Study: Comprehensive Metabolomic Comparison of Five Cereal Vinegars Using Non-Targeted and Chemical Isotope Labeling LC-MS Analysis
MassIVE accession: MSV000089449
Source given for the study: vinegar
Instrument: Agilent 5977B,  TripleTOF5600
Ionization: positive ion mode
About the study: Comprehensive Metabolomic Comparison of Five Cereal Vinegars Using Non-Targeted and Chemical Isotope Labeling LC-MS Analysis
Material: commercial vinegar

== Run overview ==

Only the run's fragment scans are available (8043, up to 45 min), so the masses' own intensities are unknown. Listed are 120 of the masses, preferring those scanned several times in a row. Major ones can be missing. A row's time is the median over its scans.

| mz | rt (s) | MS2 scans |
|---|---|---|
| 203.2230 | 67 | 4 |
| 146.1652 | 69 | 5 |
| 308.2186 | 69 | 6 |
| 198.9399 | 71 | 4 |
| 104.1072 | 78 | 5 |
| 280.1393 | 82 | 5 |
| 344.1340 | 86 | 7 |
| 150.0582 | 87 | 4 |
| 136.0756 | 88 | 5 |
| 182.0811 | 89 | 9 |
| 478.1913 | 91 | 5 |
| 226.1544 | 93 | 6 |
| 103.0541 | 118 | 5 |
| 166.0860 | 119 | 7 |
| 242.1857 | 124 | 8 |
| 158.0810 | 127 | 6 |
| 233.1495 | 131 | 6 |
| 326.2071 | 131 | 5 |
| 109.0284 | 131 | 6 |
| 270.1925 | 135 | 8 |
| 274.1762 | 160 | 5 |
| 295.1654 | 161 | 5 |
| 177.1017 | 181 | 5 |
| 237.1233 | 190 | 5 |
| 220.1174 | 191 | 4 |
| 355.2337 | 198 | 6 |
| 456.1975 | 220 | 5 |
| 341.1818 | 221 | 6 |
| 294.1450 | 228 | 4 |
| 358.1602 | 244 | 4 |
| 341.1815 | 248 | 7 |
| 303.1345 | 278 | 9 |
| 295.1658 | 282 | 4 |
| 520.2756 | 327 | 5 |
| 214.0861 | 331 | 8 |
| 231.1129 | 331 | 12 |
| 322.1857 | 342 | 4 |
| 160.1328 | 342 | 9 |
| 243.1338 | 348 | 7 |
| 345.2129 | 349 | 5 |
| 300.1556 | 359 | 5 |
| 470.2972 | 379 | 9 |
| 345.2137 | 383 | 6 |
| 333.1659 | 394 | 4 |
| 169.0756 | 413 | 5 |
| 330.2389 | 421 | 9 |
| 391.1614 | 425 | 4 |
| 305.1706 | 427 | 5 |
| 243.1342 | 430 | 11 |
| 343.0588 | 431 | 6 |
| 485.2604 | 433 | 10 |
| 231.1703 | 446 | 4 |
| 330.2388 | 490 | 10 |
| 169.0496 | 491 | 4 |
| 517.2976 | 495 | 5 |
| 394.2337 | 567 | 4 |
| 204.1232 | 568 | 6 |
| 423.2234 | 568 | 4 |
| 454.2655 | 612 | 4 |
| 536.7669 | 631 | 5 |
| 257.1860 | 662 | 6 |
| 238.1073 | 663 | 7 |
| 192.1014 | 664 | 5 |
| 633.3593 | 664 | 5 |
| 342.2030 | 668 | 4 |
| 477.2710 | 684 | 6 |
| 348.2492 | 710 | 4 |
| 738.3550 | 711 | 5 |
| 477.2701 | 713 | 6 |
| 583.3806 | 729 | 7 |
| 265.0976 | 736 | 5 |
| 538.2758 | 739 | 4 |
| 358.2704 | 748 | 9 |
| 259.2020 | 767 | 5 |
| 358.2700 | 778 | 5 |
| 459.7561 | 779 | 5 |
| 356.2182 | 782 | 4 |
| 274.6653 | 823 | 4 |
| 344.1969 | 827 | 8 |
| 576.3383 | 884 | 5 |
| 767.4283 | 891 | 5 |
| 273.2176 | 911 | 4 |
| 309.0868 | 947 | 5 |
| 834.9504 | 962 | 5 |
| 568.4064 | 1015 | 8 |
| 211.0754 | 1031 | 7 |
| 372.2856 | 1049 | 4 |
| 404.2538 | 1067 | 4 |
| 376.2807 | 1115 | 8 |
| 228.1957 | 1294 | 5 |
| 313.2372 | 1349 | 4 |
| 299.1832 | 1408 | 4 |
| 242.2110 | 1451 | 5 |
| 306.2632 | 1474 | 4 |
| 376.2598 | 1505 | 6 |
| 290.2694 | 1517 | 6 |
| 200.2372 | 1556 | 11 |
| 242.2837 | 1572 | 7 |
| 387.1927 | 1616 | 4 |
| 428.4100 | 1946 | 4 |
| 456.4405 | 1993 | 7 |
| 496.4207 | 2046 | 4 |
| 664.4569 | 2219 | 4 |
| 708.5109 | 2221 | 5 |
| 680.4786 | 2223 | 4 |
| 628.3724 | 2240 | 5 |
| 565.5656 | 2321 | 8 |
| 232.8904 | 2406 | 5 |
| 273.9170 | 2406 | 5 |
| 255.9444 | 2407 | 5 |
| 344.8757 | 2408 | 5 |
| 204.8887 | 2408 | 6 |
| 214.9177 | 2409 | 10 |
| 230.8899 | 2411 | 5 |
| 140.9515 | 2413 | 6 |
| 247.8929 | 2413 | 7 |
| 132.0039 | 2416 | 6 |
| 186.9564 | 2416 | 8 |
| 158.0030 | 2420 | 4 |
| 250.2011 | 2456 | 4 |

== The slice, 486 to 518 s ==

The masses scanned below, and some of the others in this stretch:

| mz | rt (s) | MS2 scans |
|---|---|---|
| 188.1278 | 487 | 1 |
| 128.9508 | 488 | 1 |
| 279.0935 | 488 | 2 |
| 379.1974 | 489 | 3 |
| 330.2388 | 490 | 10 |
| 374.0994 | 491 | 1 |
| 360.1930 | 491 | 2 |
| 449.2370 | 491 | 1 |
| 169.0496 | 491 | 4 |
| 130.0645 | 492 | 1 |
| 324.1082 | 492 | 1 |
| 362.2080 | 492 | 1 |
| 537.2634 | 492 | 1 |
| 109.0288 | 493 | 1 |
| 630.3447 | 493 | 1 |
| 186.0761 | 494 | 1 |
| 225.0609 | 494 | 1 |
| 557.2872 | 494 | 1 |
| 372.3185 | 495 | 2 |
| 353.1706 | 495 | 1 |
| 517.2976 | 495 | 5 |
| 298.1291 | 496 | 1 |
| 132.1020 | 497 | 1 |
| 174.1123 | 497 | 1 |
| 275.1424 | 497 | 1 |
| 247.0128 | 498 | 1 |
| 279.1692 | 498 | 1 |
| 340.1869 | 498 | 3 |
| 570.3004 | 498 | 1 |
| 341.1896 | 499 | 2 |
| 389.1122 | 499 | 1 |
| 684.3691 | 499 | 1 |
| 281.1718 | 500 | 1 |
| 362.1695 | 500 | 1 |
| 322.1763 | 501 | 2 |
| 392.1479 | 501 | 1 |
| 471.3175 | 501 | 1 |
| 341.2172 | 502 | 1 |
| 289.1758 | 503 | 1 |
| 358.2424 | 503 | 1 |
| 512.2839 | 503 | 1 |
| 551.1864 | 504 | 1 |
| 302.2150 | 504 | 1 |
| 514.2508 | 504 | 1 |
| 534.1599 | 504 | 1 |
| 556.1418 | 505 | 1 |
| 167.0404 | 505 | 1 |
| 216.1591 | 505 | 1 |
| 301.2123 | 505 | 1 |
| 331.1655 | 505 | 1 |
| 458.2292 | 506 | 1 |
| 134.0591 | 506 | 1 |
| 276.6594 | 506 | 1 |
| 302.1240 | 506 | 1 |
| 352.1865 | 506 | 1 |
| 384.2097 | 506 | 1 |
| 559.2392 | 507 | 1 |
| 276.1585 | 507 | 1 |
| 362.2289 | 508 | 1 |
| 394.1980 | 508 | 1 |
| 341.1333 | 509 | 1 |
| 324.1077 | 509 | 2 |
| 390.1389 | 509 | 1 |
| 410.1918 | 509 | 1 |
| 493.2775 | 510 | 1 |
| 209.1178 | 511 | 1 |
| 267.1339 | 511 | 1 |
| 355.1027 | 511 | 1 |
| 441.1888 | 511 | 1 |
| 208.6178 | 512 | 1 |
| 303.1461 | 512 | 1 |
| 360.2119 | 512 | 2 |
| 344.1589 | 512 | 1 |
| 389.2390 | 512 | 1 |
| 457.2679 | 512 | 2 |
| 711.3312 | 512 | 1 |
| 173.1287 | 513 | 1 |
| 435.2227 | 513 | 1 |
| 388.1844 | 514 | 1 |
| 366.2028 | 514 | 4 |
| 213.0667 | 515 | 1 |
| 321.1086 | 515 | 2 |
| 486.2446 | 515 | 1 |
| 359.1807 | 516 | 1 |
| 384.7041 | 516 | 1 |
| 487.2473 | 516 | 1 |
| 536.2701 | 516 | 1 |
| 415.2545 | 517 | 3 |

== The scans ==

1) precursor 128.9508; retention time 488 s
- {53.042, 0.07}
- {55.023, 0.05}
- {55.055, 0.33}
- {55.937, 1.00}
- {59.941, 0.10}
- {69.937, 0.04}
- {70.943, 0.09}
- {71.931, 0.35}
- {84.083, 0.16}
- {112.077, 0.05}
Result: Likely inorganic or metal-containing ion.

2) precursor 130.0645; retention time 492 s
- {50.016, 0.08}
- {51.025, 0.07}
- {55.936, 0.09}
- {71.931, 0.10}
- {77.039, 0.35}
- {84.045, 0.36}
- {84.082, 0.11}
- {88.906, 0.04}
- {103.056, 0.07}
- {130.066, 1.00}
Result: Tentative composition C9H8N+.

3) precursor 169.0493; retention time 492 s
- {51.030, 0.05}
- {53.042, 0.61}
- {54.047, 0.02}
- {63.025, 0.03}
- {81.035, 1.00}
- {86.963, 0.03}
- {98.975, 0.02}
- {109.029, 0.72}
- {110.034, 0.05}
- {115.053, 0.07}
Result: The ion is C8H9O4+. This ion alone may not settle the call.
Peak formulas, by exact mass: 109.029 = C6H5O2+ loss of C2H4O2 | 81.035 = C5H5O+ loss of C3H4O3

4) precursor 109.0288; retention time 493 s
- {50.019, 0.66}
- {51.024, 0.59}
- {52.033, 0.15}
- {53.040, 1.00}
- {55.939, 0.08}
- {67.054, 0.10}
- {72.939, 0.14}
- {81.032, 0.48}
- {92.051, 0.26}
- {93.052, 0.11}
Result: Likely formula C6H4O2 ([M+H]+, ion C6H5O2+). Much of the strong signal is not assigned to this ion.

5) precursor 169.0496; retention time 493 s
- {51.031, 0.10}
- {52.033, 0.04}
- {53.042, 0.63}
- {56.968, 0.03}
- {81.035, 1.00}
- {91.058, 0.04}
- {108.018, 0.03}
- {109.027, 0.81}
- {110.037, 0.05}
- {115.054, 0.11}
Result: The ion is C8H9O4+. This ion alone may not settle the call.

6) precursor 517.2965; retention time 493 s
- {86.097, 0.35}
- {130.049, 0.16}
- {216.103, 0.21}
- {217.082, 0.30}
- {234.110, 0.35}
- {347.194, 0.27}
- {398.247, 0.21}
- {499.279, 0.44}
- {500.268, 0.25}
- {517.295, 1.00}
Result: Fragments with one fitting formula: 86.097 C5H12N+. Possible markers: 86.097 (leucine or isoleucine immonium).

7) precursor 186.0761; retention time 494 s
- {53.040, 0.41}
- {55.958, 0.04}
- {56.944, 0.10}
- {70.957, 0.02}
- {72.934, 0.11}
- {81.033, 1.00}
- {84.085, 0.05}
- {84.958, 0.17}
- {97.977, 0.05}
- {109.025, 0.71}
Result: The ion is C8H12NO4+. This ion alone may not settle the call. Much of the strong signal is not assigned to this ion.

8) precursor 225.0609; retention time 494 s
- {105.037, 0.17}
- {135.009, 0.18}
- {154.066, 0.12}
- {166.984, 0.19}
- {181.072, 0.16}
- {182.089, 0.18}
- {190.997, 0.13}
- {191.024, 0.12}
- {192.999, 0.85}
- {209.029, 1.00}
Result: Precursor loses CO2 to 181.072.

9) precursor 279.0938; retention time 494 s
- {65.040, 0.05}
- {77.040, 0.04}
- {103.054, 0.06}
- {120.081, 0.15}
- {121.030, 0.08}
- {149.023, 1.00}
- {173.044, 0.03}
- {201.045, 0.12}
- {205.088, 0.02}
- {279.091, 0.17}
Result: Fragments with one fitting formula: 120.081 C8H10N+. Possible markers: 120.081 (phenylalanine immonium).

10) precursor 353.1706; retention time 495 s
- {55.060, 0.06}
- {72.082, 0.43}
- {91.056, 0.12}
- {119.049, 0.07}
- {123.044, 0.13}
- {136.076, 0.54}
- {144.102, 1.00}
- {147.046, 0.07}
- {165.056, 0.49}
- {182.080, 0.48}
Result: Fragments with one fitting formula: 144.102 C7H14NO2+, 136.076 C8H10NO+. Possible markers: 136.076 (tyrosine immonium).

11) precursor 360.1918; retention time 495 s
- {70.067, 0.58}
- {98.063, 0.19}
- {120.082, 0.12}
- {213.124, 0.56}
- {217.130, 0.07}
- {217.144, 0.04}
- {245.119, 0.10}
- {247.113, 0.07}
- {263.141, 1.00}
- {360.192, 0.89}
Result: Likely formula C19H25N3O4 ([M+H]+, ion C19H26N3O4+). Likely class: Polypeptides.
Peak formulas, by exact mass: 360.192 = precursor | 263.141 = C14H19N2O3+ loss of C5H7NO | 247.113 = C18H15O+ | 245.119 = C15H17O3+ loss of C4H9N3O | 213.124 = C10H17N2O3+ loss of C9H9NO
Ranked candidates for C19H25N3O4 [M+H]+: Pro-Pro-Phe, O=C(O)C(Cc1ccccc1)NC(=O)C1CCCN1C(=O)C1CCCN1 44% | something else 56%

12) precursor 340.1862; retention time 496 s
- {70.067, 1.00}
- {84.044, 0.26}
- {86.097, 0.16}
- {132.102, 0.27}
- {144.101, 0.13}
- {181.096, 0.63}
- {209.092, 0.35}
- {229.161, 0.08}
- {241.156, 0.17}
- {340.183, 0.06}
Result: The ion is C16H26N3O5+.

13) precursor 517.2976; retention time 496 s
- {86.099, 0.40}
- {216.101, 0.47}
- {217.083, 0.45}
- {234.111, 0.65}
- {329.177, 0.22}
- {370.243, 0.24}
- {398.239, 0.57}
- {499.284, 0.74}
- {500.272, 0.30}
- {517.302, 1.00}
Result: Tentative composition C22H41N6O8+.
Peak formulas, by exact mass: 517.302 = precursor | 500.272 = C22H38N5O8+ loss of NH3 | 398.239 = C18H32N5O5+ loss of C4H9NO3 | 370.243 = C16H36NO8+ loss of C6H5N5

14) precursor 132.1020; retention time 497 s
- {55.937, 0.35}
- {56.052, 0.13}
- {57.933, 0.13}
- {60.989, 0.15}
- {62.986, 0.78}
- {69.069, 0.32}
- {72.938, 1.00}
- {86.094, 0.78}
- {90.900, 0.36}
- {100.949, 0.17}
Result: The ion is C6H14NO2+. This scan alone may not settle the call. Much of the strong signal is not assigned to this ion.

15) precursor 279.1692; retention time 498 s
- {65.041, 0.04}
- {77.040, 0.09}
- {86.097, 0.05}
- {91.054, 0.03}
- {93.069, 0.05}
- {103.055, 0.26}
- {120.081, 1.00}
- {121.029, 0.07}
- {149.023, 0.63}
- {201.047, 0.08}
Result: Likely formula C15H22N2O3 ([M+H]+, ion C15H23N2O3+). Likely class: Carboxylic acids and derivatives.
Peak formulas, by exact mass: 149.023 = C8H5O3+ loss of C7H18N2 | 121.029 = C7H5O2+ loss of C8H18N2O | 120.081 = C8H10N+ loss of C7H13NO3 | 103.055 = C8H7+ loss of C7H16N2O3 | 93.069 = C7H9+ loss of C8H14N2O3 | 86.097 = C5H12N+ loss of C10H11NO3 | 77.040 = C6H5+
Ranked candidates for C15H22N2O3 [M+H]+: H-Leu-Phe-OH, CC(C)CC(N)C(=O)NC(Cc1ccccc1)C(=O)O 5% | H-Phe-Leu-OH, CC(C)CC(NC(=O)C(N)Cc1ccccc1)C(=O)O 5% | something else 90%

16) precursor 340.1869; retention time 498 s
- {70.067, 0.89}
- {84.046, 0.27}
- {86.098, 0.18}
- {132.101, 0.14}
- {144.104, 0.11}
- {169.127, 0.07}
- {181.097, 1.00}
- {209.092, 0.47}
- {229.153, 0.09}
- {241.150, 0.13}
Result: Tentative composition C16H26N3O5+. This ion alone may not settle the call.
Peak formulas, by exact mass: 209.092 = C10H13N2O3+ loss of C6H13NO2 | 181.097 = C9H13N2O2+ loss of C7H13NO3 | 132.101 = C6H14NO2+

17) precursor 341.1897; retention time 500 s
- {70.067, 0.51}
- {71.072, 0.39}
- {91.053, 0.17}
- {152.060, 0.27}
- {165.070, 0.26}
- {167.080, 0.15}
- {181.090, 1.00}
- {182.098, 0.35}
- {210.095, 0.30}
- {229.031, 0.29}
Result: The ion is C16H26N3O5+. The selected precursor is its M+1 isotope peak.

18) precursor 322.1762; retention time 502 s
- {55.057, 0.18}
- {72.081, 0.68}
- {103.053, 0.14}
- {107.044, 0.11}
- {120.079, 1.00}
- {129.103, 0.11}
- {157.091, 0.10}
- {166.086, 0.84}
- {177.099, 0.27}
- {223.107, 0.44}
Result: [M+H]+ of C16H23N3O4; a weak lead is Val-Gly-Phe, CC(C)C(N)C(=O)NCC(=O)NC(Cc1ccccc1)C(=O)O or something close to it. Likely class: Polypeptides.
Peak formulas, by exact mass: 223.107 = C11H15N2O3+ loss of C5H9NO | 166.086 = C9H12NO2+ loss of C7H12N2O2 | 129.103 = C6H13N2O+ loss of C10H11NO3 | 103.053 = C8H7+ | 72.081 = C4H10N+

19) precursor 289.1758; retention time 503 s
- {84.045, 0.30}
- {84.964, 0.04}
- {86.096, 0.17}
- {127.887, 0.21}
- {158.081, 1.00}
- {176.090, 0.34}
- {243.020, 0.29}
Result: Tentative composition C13H25N2O5+. The call may need more than this one scan.
Peak formulas, by exact mass: 158.081 = C7H12NO3+ loss of C6H13NO2 | 86.096 = C5H12N+ | 84.045 = C4H6NO+

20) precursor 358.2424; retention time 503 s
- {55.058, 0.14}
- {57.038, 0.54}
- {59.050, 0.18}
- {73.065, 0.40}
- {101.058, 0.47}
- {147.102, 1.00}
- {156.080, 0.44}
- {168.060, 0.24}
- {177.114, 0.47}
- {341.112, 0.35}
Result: Fragments with one fitting formula: 147.102 C7H15O3+, 73.065 C4H9O+, 59.050 C3H7O+.

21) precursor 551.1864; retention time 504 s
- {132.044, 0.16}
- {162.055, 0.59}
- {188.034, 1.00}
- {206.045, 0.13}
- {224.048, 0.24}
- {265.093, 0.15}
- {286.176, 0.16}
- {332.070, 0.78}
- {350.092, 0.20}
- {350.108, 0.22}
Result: Candidate ion formulas, none certain: C17H35N4O14S+, score 0.11.

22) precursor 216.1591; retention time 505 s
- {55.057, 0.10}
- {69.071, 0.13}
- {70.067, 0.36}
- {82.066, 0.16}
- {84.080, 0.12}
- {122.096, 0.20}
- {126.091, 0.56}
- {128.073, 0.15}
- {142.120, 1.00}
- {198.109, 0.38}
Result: Likely formula C11H21NO3 ([M+H]+, ion C11H22NO3+). Much of the strong signal is not assigned to this ion.

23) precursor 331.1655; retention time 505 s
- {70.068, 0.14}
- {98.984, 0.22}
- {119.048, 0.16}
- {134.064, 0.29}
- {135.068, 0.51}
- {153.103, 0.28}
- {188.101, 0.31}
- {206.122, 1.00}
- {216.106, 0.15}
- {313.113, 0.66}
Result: Fragments with one fitting formula: 153.103 C8H13N2O+.

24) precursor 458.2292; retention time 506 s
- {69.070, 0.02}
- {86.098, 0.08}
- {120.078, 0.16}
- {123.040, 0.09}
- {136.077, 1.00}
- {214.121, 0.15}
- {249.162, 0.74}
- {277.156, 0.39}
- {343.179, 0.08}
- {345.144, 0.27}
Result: Likely formula C24H31N3O6 ([M+H]+, ion C24H32N3O6+). Likely class: Polypeptides.
Peak formulas, by exact mass: 345.144 = C18H21N2O5+ loss of C6H11NO | 343.179 = C23H23N2O+ | 277.156 = C15H21N2O3+ loss of C9H11NO3 | 136.077 = C8H10NO+ | 123.040 = C2H7N2O4+
Ranked candidates for C24H31N3O6 [M+H]+: Tyr-Leu-Tyr, CC(C)CC(NC(=O)C(N)Cc1ccc(O)cc1)C(=O)NC(Cc1ccc(O)cc1)C(=O)O 45% | something else 55%

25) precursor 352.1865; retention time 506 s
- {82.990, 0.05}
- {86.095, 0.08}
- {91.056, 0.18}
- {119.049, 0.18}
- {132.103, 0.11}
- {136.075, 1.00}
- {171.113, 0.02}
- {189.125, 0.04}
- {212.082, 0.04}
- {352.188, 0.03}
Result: [M+H]+ of C17H25N3O5; a weak lead is Tyr-Leu-Gly, CC(C)CC(NC(=O)C(N)Cc1ccc(O)cc1)C(=O)NCC(=O)O or something close to it.
Peak formulas, by exact mass: 352.188 = precursor | 189.125 = C8H17N2O3+ loss of C9H9NO2 | 136.075 = C8H10NO+ | 119.049 = C8H7O+
Ranked candidates for C17H25N3O5 [M+H]+: Tyr-Leu-Gly, CC(C)CC(NC(=O)C(N)Cc1ccc(O)cc1)C(=O)NCC(=O)O 17% | Tyr-Ile-Gly, CCC(C)C(NC(=O)C(N)Cc1ccc(O)cc1)C(=O)NCC(=O)O 5% | something else 78%

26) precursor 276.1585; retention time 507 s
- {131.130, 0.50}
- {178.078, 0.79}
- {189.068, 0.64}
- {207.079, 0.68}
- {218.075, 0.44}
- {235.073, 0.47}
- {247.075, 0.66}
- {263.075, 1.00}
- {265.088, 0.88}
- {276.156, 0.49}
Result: Fragments with one fitting formula: 131.130 C5H15N4+.

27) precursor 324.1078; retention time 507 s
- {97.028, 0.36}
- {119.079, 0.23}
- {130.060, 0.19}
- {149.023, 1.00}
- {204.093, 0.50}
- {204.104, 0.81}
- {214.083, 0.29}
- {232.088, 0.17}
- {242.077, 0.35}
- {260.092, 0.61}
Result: Tentative composition C15H18NO7+.

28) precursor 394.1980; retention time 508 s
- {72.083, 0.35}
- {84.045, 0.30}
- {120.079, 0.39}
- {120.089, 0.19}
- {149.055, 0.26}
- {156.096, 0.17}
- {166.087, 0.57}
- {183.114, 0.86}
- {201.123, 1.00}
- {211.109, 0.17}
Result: Glu-Val-Phe, C19H27N3O6, [M+H]+, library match (level 2). SMILES CC(C)C(NC(=O)C(N)CCC(=O)O)C(=O)NC(Cc1ccccc1)C(=O)O. (Polypeptides).
Peak formulas, by exact mass: 211.109 = C10H15N2O3+ loss of C9H13NO3 | 201.123 = C9H17N2O3+ from *C(NC(=O)C(N)CCC(=O)O)C(C)C | 183.114 = C9H15N2O2+ | 166.087 = C9H12NO2+ from *NC(Cc1ccccc1)C(=O)O | 149.055 = C4H9N2O4+ | 84.045 = C4H6NO+

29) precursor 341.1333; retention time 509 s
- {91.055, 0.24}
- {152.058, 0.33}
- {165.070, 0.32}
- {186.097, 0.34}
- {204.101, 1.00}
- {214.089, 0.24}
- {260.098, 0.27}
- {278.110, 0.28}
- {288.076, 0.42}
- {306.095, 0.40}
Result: Fragments with one fitting formula: 91.055 C7H7+. Possible markers: 91.055 (benzyl or tropylium).

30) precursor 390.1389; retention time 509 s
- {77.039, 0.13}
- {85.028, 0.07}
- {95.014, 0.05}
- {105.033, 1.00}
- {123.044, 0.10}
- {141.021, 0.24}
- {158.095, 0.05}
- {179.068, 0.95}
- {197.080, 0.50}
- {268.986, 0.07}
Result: The ion is C16H24NO10+. Likely class: Organooxygen compounds.
Peak formulas, by exact mass: 197.080 = C10H13O4+ loss of C6H11NO6 | 123.044 = C7H7O2+ | 105.033 = C7H5O+ | 85.028 = C4H5O2+ | 77.039 = C6H5+

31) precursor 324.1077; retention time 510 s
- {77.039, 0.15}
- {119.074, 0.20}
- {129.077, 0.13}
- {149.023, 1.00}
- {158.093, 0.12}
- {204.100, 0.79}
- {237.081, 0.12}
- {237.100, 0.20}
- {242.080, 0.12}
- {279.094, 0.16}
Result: Fragments with one fitting formula: 77.039 C6H5+.

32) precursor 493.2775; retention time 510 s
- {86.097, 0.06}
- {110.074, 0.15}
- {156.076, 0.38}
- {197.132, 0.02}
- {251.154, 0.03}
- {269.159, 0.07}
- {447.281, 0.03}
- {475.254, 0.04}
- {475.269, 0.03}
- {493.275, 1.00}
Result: Tentative composition C23H37N6O6+.
Peak formulas, by exact mass: 493.275 = precursor | 475.269 = C23H35N6O5+ loss of H2O | 251.154 = C17H19N2+ | 197.132 = C15H17+ | 86.097 = C5H12N+

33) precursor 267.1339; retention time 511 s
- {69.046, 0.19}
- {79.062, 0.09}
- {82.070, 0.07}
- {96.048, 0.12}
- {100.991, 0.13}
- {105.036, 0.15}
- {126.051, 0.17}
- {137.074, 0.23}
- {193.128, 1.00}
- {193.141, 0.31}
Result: Fragments with one fitting formula: 69.046 C3H5N2+.

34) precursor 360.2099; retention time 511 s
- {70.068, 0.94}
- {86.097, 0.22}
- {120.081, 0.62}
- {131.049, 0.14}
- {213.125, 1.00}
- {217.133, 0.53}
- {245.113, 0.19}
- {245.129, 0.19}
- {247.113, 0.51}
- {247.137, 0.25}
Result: Fragments with one fitting formula: 120.081 C8H10N+, 86.097 C5H12N+. Possible markers: 120.081 (phenylalanine immonium), 86.097 (leucine or isoleucine immonium).

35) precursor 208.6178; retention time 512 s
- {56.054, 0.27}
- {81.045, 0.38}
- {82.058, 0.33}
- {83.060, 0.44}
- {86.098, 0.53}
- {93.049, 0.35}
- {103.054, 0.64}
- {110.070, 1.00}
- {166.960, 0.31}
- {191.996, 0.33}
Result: Unassigned.

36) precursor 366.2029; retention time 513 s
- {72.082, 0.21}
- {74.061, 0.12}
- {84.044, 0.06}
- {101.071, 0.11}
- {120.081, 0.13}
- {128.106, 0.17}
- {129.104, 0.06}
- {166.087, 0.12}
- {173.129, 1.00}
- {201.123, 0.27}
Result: [M+H]+ of C18H27N3O5; a weak lead is Thr-Val-Phe, CC(C)C(NC(=O)C(N)C(C)O)C(=O)NC(Cc1ccccc1)C(=O)O or something close to it.
Peak formulas, by exact mass: 201.123 = C9H17N2O3+ loss of C9H11NO2 | 173.129 = C8H17N2O2+ loss of C10H11NO3 | 166.087 = C9H12NO2+ | 128.106 = C7H14NO+ | 120.081 = C8H10N+ | 101.071 = C4H9N2O+ | 84.044 = C4H6NO+ | 72.082 = C4H10N+

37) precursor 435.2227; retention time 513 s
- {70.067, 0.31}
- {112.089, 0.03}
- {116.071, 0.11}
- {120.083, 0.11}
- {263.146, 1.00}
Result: Tentative composition C21H31N4O6+.

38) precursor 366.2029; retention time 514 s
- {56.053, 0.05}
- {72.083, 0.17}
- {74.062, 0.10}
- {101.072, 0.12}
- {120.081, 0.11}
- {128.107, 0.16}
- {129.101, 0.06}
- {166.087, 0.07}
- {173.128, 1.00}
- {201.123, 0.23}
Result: [M+H]+ of C18H27N3O5; a weak lead is Thr-Val-Phe, CC(C)C(NC(=O)C(N)C(C)O)C(=O)NC(Cc1ccccc1)C(=O)O or something close to it.
Peak formulas, by exact mass: 201.123 = C9H17N2O3+ loss of C9H11NO2 | 173.128 = C8H17N2O2+ loss of C10H11NO3 | 166.087 = C9H12NO2+ | 128.107 = C7H14NO+ | 120.081 = C8H10N+

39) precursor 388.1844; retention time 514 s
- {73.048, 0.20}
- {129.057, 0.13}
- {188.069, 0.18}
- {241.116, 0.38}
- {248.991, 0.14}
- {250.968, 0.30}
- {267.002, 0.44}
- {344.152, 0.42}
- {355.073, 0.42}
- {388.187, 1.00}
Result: The ion is C18H27N3NaO5+. This ion alone may not settle the call. Much of the strong signal is not assigned to this ion.

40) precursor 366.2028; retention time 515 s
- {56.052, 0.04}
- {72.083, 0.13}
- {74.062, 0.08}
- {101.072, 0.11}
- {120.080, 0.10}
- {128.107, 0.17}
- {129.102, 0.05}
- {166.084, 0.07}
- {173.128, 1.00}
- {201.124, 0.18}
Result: [M+H]+ of C18H27N3O5; a weak lead is Thr-Val-Phe, CC(C)C(NC(=O)C(N)C(C)O)C(=O)NC(Cc1ccccc1)C(=O)O or something close to it.
Peak formulas, by exact mass: 201.124 = C9H17N2O3+ loss of C9H11NO2 | 173.128 = C8H17N2O2+ loss of C10H11NO3 | 129.102 = C6H13N2O+ | 128.107 = C7H14NO+ | 120.080 = C8H10N+

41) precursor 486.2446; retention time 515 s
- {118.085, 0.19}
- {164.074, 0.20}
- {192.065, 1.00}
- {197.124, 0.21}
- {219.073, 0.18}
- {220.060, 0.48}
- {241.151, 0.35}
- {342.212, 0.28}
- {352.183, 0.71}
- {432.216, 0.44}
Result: Precursor loses 3 H2O to 432.216.

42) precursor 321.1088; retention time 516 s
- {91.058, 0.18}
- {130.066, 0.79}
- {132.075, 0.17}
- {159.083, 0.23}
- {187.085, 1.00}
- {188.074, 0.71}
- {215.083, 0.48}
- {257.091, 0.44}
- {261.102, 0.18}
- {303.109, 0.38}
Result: Likely formula C15H16N2O6 ([M+H]+, ion C15H17N2O6+). This scan alone may not settle the call.
Peak formulas, by exact mass: 257.091 = C11H15NO6+• | 215.083 = C12H11N2O2+ loss of C3H6O4 | 130.066 = C9H8N+ loss of C6H9NO6

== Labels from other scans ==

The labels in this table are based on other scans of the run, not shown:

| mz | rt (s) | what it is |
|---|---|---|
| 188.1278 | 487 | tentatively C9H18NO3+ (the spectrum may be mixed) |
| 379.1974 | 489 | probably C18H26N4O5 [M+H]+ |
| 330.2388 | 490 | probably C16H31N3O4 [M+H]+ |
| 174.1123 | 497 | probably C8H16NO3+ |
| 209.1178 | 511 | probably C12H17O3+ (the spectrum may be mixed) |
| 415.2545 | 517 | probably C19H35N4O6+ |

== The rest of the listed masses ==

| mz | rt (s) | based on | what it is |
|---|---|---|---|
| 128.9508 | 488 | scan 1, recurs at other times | probably an inorganic or metal-containing ion (perhaps background, or a peak's tail) |
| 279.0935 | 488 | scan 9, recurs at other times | unknown (perhaps background, or a peak's tail) |
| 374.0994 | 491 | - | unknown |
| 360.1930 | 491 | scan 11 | probably C19H25N3O4 [M+H]+ |
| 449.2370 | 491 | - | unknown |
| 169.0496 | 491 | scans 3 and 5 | probably C8H9O4+ |
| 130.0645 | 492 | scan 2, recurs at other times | tentatively C9H8N+ (perhaps background, or a peak's tail) |
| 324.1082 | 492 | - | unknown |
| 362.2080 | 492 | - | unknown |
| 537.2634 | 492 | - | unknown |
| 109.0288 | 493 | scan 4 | probably C6H4O2 [M+H]+ (the spectrum may be mixed) |
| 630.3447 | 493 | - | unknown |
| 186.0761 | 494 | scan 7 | probably C8H12NO4+ (the spectrum may be mixed) |
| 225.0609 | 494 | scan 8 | unknown |
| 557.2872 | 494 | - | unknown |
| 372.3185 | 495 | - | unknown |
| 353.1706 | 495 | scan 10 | unknown |
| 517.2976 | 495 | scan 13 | tentatively C22H41N6O8+ |
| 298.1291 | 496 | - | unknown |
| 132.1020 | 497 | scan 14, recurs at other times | probably C6H14NO2+ (the spectrum may be mixed) (perhaps background, or a peak's tail) |
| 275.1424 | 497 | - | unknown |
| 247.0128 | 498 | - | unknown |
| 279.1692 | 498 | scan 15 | probably C15H22N2O3 [M+H]+ |
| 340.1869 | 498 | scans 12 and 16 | probably C16H26N3O5+ |
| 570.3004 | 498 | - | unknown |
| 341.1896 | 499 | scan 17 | perhaps an isotope peak of C16H26N3O5+ |
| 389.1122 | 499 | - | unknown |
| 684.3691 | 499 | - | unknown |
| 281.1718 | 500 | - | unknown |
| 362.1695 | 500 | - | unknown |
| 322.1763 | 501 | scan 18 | tentatively Val-Gly-Phe or an isomer, C16H23N3O4 [M+H]+ |
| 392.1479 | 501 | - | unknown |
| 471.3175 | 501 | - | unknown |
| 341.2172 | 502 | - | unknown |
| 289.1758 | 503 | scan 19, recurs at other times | tentatively C13H25N2O5+ (perhaps background, or a peak's tail) |
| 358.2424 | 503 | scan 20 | unknown |
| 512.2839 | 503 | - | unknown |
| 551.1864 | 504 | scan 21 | unknown |
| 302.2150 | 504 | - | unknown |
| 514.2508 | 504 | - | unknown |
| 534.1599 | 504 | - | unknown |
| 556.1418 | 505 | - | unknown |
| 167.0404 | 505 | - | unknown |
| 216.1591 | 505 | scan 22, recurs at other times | probably C11H21NO3 [M+H]+ (the spectrum may be mixed) (perhaps background, or a peak's tail) |
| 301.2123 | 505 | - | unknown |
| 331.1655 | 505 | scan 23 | unknown |
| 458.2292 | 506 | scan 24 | probably C24H31N3O6 [M+H]+ |
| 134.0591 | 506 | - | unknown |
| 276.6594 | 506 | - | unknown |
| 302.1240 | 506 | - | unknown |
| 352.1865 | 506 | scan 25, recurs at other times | tentatively Tyr-Leu-Gly or an isomer, C17H25N3O5 [M+H]+ (perhaps background, or a peak's tail) |
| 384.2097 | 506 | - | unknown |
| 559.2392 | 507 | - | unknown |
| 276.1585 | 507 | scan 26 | unknown |
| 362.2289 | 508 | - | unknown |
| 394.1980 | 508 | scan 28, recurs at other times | putatively Glu-Val-Phe, C19H27N3O6 [M+H]+ (perhaps background, or a peak's tail) |
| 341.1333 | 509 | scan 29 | unknown |
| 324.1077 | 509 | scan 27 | tentatively C15H18NO7+ |
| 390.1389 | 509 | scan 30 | C16H24NO10+ |
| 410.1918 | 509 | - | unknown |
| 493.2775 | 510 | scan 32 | tentatively C23H37N6O6+ |
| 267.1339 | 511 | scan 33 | unknown |
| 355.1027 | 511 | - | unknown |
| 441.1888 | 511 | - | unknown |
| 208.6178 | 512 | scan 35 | unknown |
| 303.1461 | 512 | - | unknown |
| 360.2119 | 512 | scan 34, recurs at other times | unknown (perhaps background, or a peak's tail) |
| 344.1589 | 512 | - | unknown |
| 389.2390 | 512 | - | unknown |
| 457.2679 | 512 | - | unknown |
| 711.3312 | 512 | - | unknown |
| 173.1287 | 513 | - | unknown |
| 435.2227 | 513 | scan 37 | tentatively C21H31N4O6+ |
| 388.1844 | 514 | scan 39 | probably C18H27N3NaO5+ (the spectrum may be mixed) |
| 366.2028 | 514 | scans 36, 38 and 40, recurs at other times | tentatively Thr-Val-Phe or an isomer, C18H27N3O5 [M+H]+ (perhaps background, or a peak's tail) |
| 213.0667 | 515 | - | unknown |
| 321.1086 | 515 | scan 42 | probably C15H16N2O6 [M+H]+ |
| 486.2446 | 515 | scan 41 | unknown |
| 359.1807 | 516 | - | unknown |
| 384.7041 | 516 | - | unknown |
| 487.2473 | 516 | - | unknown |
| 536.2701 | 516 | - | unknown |